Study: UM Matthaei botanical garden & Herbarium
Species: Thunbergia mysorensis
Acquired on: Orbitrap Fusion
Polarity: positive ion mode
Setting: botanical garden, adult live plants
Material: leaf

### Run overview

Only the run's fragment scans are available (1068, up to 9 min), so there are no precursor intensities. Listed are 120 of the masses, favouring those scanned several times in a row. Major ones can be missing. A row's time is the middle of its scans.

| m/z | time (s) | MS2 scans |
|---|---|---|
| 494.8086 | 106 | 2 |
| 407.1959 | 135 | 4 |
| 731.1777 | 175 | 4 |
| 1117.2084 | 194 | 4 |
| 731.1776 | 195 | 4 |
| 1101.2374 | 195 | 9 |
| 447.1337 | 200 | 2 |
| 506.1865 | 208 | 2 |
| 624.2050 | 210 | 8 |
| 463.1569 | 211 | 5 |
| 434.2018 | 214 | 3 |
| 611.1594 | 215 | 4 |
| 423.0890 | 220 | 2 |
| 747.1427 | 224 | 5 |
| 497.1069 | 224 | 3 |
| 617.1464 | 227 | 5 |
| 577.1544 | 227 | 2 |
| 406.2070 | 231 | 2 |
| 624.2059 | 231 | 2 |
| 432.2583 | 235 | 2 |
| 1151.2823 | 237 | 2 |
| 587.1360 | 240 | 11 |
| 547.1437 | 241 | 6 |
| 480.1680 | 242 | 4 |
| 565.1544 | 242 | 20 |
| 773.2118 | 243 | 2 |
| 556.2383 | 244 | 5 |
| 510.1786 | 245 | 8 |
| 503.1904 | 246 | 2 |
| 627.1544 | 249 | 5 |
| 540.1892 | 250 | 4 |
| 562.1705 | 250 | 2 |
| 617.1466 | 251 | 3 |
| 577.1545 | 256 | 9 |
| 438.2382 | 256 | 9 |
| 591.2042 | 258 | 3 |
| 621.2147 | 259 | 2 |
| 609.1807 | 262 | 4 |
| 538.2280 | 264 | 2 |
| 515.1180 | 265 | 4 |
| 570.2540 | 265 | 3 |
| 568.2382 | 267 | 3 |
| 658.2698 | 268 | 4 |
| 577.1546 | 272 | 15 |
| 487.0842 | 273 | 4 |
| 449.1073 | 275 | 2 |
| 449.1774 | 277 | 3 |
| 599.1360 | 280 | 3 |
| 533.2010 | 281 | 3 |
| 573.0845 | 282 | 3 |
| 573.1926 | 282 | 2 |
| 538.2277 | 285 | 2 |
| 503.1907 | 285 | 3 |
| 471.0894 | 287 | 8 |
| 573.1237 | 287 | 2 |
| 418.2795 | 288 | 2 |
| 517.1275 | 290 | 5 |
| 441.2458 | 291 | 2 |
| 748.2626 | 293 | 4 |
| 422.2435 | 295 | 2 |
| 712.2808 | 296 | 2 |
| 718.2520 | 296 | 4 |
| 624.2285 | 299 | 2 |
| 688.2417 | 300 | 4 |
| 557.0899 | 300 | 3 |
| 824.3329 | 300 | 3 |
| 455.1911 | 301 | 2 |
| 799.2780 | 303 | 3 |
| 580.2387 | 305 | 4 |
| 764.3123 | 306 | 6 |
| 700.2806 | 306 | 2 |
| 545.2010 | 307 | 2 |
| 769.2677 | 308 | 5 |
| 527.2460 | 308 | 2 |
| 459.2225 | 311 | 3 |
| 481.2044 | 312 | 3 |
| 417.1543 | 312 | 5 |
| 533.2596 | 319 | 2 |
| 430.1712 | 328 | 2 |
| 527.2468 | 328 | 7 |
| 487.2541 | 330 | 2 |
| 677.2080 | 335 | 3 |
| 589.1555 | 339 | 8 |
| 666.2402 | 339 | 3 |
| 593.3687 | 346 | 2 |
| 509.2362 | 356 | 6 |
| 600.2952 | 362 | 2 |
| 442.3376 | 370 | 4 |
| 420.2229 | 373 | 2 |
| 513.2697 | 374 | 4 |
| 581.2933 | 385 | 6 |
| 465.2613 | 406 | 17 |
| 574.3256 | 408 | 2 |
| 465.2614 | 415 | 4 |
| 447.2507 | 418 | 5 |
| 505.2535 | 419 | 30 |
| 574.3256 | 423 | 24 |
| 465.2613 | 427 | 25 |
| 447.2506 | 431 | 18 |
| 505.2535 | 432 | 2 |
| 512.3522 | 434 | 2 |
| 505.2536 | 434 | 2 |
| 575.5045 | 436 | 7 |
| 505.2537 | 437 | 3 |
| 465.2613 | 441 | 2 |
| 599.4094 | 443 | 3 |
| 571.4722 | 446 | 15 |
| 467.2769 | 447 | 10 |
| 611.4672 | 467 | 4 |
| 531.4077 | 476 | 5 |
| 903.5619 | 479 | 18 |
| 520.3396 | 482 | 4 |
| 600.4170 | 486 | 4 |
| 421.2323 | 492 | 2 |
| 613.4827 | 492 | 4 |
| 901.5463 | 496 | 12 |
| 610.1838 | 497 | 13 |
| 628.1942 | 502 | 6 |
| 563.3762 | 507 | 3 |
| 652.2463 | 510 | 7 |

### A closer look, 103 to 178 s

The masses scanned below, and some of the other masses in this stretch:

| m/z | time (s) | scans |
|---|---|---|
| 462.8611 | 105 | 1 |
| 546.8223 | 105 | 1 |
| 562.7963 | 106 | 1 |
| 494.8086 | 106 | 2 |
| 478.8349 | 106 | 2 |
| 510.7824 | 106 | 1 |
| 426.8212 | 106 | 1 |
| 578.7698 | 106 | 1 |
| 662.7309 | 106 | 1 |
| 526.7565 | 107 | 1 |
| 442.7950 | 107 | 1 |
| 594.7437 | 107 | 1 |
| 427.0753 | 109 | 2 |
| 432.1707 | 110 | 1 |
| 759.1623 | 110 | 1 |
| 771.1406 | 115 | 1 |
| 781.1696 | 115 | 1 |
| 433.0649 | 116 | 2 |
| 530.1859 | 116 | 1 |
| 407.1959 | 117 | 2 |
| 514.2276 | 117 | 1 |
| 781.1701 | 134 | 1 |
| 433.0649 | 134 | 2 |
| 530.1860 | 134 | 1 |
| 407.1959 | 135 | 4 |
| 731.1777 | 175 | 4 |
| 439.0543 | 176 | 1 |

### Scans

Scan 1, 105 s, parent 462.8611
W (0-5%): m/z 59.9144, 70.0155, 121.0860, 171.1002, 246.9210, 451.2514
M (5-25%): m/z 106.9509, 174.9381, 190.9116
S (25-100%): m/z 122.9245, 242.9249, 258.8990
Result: Likely inorganic or metal-containing ion. Estimated probability 0.80.

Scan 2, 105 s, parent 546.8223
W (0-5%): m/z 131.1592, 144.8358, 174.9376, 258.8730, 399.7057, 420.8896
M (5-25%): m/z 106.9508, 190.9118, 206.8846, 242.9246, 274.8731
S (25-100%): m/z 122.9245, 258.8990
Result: Likely inorganic or metal-containing ion. Estimated probability 0.80.

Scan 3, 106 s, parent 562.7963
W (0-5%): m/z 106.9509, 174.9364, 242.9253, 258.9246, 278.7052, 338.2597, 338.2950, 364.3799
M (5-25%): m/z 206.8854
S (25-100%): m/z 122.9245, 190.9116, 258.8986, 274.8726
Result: Likely inorganic or metal-containing ion. Estimated probability 0.80.

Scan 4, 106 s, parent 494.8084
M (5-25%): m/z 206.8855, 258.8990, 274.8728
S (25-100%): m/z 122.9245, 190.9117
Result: Likely inorganic or metal-containing ion. Estimated probability 0.80.

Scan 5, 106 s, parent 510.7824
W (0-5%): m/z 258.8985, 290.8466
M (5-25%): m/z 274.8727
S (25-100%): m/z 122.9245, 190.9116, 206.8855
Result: Likely inorganic or metal-containing ion. Estimated probability 0.80.

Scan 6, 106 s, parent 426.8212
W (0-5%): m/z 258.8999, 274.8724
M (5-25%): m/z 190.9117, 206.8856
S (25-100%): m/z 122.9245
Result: Likely inorganic or metal-containing ion. Estimated probability 0.80.

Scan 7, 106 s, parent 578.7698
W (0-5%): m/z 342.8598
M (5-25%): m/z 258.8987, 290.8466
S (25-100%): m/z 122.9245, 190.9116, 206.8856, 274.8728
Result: Likely inorganic or metal-containing ion. Estimated probability 0.80.

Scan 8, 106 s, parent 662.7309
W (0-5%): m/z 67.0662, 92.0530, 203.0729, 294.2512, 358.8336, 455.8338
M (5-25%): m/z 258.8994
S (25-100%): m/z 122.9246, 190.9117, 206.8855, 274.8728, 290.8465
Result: Likely inorganic or metal-containing ion. Estimated probability 0.80.

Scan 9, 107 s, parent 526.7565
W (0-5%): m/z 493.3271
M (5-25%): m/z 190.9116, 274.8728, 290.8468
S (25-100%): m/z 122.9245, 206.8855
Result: Likely inorganic or metal-containing ion. Estimated probability 0.80.

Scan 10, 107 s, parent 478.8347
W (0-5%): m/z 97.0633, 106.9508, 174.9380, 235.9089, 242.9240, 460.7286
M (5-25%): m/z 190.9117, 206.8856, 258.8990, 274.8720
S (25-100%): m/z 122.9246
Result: Likely inorganic or metal-containing ion. Estimated probability 0.80.

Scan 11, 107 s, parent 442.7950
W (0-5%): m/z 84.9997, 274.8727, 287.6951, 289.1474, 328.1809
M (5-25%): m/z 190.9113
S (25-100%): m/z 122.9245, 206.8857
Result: Likely inorganic or metal-containing ion. Estimated probability 0.80.

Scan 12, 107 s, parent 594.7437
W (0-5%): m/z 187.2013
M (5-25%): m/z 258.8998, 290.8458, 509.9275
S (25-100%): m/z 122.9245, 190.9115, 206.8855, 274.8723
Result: Likely inorganic or metal-containing ion. Estimated probability 0.80.

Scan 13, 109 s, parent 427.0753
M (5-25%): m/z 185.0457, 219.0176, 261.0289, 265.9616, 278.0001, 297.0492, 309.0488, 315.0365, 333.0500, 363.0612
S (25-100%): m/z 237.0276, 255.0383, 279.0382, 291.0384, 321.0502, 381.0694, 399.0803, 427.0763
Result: Mass differences fit CO to 399.0803, CH2O2 to 381.0694.

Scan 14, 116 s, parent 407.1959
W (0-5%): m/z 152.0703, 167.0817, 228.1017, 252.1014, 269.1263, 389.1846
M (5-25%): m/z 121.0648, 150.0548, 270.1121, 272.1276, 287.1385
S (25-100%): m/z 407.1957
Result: Best ion formula, uncertain: C24H27N2O4+. Estimated probability 0.86.
Assigned peaks:
- m/z 407.1957 C24H27N2O4+ (precursor)
- m/z 287.1385 C16H19N2O3+
- m/z 272.1276 C16H18NO3+
- m/z 270.1121 C16H16NO3+
- m/z 252.1014 C16H14NO2+
- m/z 152.0703 C8H10NO2+
- m/z 150.0548 C8H8NO2+
- m/z 121.0648 C8H9O+

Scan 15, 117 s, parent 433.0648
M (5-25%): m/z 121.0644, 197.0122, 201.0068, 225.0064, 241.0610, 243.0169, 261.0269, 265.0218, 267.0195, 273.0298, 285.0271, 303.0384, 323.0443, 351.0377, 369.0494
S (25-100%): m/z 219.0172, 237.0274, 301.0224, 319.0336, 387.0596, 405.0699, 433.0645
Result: Likely metal adduct ion. Estimated probability 0.73.

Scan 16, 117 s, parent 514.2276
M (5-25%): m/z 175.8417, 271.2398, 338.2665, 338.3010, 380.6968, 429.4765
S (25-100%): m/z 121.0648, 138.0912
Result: Best ion formula, uncertain: C24H36NO11+. A better scan would help confirm this. Estimated probability 0.80.
Assigned peaks:
- m/z 121.0648 C8H9O+

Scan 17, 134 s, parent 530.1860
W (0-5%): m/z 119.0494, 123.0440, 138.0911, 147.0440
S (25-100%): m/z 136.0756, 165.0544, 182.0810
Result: Formula only (level 4): ion C23H32NO13+; adduct uncertain.
Assigned peaks:
- m/z 182.0810 C9H12NO3+
- m/z 165.0544 C9H9O3+

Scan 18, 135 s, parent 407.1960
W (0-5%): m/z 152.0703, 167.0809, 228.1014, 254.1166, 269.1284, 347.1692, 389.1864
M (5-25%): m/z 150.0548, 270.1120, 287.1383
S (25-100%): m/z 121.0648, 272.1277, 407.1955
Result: Best ion formula, uncertain: C24H27N2O4+. Estimated probability 0.86.
Assigned peaks:
- m/z 407.1955 C24H27N2O4+ (precursor)
- m/z 287.1383 C16H19N2O3+
- m/z 272.1277 C16H18NO3+
- m/z 270.1120 C16H16NO3+
- m/z 152.0703 C8H10NO2+
- m/z 150.0548 C8H8NO2+
- m/z 121.0648 C8H9O+

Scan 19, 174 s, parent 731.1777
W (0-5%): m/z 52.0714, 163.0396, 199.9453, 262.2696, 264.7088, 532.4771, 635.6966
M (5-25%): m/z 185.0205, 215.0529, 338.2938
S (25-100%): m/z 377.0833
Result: The ion is C32H36NaO18+. Estimated probability 0.98. Class: Organooxygen compounds.
Assigned peaks:
- m/z 377.0833 C16H18NaO9+
- m/z 215.0529 C7H12NaO6+
- m/z 185.0205 C9H6NaO3+
- m/z 163.0396 C9H7O3+

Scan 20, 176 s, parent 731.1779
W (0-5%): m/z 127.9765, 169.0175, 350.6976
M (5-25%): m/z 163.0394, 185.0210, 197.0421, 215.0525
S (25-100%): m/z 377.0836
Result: The ion is C32H36NaO18+. Estimated probability 0.98. Class: Organooxygen compounds.
Assigned peaks:
- m/z 377.0836 C16H18NaO9+
- m/z 215.0525 C7H12NaO6+
- m/z 197.0421 C7H10NaO5+
- m/z 185.0210 C9H6NaO3+
- m/z 163.0394 C9H7O3+

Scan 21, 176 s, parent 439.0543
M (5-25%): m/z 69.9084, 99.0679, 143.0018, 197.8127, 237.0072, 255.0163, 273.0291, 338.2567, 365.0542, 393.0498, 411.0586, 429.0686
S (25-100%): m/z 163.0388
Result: Reads as calcium adduct ion (CaC17H19O11+). Estimated probability 0.75.

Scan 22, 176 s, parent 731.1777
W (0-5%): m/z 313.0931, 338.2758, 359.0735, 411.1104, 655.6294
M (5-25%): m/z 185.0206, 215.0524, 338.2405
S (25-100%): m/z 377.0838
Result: The ion is C32H36NaO18+. Estimated probability 0.98. Class: Organooxygen compounds.
Assigned peaks:
- m/z 377.0838 C16H18NaO9+
- m/z 359.0735 C16H16NaO8+
- m/z 215.0524 C7H12NaO6+
- m/z 185.0206 C9H6NaO3+

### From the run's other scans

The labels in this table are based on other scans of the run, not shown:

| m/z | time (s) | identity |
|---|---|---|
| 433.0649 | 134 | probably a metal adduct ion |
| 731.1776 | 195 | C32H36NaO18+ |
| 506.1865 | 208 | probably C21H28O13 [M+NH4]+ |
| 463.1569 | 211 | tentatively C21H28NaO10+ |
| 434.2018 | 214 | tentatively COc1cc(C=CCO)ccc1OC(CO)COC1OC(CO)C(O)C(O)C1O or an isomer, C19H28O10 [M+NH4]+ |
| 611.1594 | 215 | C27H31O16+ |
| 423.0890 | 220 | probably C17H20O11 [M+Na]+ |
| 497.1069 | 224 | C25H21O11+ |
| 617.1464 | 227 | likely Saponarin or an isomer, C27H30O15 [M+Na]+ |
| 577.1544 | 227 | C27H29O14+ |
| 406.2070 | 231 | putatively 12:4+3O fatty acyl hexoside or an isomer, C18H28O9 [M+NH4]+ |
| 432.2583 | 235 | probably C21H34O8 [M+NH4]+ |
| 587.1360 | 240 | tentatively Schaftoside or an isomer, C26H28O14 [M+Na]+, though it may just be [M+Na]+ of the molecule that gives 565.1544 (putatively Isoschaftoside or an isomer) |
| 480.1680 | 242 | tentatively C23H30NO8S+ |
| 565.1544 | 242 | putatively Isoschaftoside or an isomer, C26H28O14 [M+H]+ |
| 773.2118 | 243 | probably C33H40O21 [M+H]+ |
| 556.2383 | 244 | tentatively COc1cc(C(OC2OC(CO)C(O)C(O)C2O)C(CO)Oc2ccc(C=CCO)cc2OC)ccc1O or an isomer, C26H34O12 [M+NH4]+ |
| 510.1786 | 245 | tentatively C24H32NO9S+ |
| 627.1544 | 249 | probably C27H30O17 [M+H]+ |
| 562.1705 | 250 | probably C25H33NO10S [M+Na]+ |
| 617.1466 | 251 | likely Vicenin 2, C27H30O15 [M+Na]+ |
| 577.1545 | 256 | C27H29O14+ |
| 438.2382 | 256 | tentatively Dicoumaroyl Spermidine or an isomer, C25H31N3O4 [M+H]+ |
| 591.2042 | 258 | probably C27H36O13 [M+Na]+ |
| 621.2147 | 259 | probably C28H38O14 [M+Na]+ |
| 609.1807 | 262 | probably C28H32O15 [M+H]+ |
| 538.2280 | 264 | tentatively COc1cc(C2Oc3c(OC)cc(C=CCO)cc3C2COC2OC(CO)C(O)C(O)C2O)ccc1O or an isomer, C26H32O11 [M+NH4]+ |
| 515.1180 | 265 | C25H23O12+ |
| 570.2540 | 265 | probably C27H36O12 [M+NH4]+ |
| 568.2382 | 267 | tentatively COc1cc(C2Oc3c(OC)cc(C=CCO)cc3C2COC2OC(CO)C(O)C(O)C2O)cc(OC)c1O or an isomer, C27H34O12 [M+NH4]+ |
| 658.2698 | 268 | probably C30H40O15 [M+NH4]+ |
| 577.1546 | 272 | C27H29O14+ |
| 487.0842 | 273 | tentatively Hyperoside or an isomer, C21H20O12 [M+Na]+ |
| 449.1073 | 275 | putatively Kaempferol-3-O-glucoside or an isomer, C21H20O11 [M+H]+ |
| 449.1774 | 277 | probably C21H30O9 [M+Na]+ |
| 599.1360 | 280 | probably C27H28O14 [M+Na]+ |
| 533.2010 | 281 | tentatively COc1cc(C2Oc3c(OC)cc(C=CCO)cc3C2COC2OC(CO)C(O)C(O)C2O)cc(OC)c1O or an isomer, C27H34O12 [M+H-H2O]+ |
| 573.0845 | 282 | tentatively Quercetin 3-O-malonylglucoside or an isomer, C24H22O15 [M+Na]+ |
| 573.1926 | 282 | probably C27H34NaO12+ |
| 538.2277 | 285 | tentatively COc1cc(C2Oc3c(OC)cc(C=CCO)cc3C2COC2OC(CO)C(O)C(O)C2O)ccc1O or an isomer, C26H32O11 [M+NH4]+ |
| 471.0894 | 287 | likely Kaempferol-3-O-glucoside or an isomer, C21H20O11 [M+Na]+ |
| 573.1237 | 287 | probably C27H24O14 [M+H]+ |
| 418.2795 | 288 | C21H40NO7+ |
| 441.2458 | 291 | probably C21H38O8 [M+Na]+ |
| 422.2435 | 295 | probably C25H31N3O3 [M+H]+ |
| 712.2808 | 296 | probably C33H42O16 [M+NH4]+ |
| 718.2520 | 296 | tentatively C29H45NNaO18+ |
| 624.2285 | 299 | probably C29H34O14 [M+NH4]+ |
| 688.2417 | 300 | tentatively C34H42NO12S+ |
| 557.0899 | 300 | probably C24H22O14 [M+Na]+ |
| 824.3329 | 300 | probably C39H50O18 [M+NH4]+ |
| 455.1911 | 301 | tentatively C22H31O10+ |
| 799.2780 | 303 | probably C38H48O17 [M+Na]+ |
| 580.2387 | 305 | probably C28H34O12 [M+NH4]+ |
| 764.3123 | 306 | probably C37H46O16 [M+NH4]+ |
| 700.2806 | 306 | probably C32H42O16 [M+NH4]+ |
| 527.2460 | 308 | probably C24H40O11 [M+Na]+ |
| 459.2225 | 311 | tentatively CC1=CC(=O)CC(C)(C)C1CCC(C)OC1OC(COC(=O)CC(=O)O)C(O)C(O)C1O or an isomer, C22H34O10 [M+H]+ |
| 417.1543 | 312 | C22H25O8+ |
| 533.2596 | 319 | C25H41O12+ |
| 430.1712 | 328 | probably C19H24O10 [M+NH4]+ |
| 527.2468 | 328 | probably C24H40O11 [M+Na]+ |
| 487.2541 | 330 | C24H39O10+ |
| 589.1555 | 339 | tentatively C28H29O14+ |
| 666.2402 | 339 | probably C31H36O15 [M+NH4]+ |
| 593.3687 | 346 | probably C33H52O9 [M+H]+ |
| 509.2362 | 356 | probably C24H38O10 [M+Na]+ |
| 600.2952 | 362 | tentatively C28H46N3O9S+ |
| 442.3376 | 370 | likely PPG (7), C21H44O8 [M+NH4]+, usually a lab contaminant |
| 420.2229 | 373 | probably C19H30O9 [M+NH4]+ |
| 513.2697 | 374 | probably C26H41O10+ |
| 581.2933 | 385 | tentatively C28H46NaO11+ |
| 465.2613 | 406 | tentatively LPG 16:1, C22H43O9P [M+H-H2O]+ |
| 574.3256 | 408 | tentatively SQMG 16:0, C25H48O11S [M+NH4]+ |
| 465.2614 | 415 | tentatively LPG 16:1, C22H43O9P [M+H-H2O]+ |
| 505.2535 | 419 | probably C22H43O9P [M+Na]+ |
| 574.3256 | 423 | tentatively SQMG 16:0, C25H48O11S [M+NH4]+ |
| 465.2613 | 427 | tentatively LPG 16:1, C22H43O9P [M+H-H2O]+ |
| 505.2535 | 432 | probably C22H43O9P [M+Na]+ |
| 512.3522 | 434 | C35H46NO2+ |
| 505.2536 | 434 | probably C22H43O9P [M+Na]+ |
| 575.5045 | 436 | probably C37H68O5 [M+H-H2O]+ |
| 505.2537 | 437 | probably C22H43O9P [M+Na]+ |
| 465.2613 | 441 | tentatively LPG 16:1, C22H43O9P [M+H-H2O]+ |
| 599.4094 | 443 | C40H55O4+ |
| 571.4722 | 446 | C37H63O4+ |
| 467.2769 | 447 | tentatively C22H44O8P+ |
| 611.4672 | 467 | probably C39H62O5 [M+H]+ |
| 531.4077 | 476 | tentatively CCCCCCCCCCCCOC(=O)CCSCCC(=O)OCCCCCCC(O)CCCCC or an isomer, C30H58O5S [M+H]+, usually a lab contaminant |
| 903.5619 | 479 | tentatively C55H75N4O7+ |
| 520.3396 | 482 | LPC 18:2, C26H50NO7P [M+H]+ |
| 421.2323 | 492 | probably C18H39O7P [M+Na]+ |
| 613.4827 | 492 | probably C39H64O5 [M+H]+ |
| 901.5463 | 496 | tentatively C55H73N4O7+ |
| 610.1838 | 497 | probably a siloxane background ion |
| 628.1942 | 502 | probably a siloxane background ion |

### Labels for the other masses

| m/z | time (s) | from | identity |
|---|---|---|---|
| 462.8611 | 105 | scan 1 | probably an inorganic or metal-containing ion |
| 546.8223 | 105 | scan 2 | probably an inorganic or metal-containing ion |
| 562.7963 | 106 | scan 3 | probably an inorganic or metal-containing ion |
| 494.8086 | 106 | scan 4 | probably an inorganic or metal-containing ion |
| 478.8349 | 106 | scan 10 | probably an inorganic or metal-containing ion |
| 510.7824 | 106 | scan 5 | probably an inorganic or metal-containing ion |
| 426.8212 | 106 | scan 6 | probably an inorganic or metal-containing ion |
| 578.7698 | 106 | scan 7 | probably an inorganic or metal-containing ion |
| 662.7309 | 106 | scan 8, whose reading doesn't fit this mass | unknown |
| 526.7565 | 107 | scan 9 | probably an inorganic or metal-containing ion |
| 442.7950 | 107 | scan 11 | probably an inorganic or metal-containing ion |
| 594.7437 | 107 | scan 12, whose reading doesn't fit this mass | unknown |
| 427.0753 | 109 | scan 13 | unknown |
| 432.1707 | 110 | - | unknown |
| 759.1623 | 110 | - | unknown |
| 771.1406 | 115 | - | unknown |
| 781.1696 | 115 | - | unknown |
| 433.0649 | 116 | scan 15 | probably a metal adduct ion |
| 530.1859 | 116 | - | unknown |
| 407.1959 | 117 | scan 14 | tentatively C24H27N2O4+ |
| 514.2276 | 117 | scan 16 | tentatively C24H36NO11+ |
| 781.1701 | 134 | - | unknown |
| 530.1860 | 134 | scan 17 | C23H32NO13+ |
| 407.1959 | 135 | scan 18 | tentatively C24H27N2O4+ |
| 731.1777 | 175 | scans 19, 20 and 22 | C32H36NaO18+ |
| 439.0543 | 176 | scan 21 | probably a calcium adduct ion |
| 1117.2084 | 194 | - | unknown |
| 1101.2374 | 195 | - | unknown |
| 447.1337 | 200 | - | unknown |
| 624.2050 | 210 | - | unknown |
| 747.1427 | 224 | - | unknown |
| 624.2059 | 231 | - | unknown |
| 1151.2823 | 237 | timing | probably [2M+Na]+ of the molecule that gives 565.1544 (putatively Isoschaftoside or an isomer) |
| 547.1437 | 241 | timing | probably [M+H-H2O]+ of the molecule that gives 565.1544 (putatively Isoschaftoside or an isomer) |
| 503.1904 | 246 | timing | probably [M+H-2H2O]+ of the molecule that gives 556.2383 (C26H34O12) |
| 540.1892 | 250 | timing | probably [M+H]+ of the molecule that gives 562.1705 (C25H33NO10S) |
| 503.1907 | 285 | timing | probably [M+H-H2O]+ of the molecule that gives 538.2277 (C26H32O11) |
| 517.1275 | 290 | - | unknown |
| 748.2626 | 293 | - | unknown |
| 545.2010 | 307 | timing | probably [M+H-H2O]+ of the molecule that gives 580.2387 (C28H34O12) |
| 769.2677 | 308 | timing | probably [M+Na]+ of the molecule that gives 764.3123 (C37H46O16) |
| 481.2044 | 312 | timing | probably [M+Na]+ of the molecule that gives 459.2225 (C22H34O10) |
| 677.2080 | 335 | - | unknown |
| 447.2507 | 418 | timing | probably [M+H-2H2O]+ of the molecule that gives 465.2614 (tentatively LPG 16:1) |
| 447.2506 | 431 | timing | probably [M+H-2H2O]+ of the molecule that gives 465.2613 (tentatively LPG 16:1) |
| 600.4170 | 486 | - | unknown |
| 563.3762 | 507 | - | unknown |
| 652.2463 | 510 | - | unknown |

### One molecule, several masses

- At 242 s, 3 masses probably come from one molecule, putatively Isoschaftoside or an isomer (C26H28O14): 565.1544 [M+H]+, 547.1437 [M+H-H2O]+ and 1151.2823 [2M+Na]+.
- At 244 s, 2 masses probably come from one molecule, tentatively COc1cc(C(OC2OC(CO)C(O)C(O)C2O)C(CO)Oc2ccc(C=CCO)cc2OC)ccc1O or an isomer (C26H34O12): 556.2383 [M+NH4]+ and 503.1904 [M+H-2H2O]+.
- At 250 s, 2 masses probably come from one molecule, C25H33NO10S: 562.1705 [M+Na]+ and 540.1892 [M+H]+.
- At 285 s, 2 masses probably come from one molecule, tentatively COc1cc(C2Oc3c(OC)cc(C=CCO)cc3C2COC2OC(CO)C(O)C(O)C2O)ccc1O or an isomer (C26H32O11): 538.2277 [M+NH4]+ and 503.1907 [M+H-H2O]+.
- At 305 s, 2 masses probably come from one molecule, C28H34O12: 580.2387 [M+NH4]+ and 545.2010 [M+H-H2O]+.
- At 306 s, 2 masses probably come from one molecule, C37H46O16: 764.3123 [M+NH4]+ and 769.2677 [M+Na]+.
- At 311 s, 2 masses probably come from one molecule, tentatively CC1=CC(=O)CC(C)(C)C1CCC(C)OC1OC(COC(=O)CC(=O)O)C(O)C(O)C1O or an isomer (C22H34O10): 459.2225 [M+H]+ and 481.2044 [M+Na]+.
- At 415 s, 2 masses probably come from one molecule, tentatively LPG 16:1 (C22H43O9P): 465.2614 [M+H-H2O]+ and 447.2507 [M+H-2H2O]+.
- At 427 s, 2 masses probably come from one molecule, tentatively LPG 16:1 (C22H43O9P): 465.2613 [M+H-H2O]+ and 447.2506 [M+H-2H2O]+.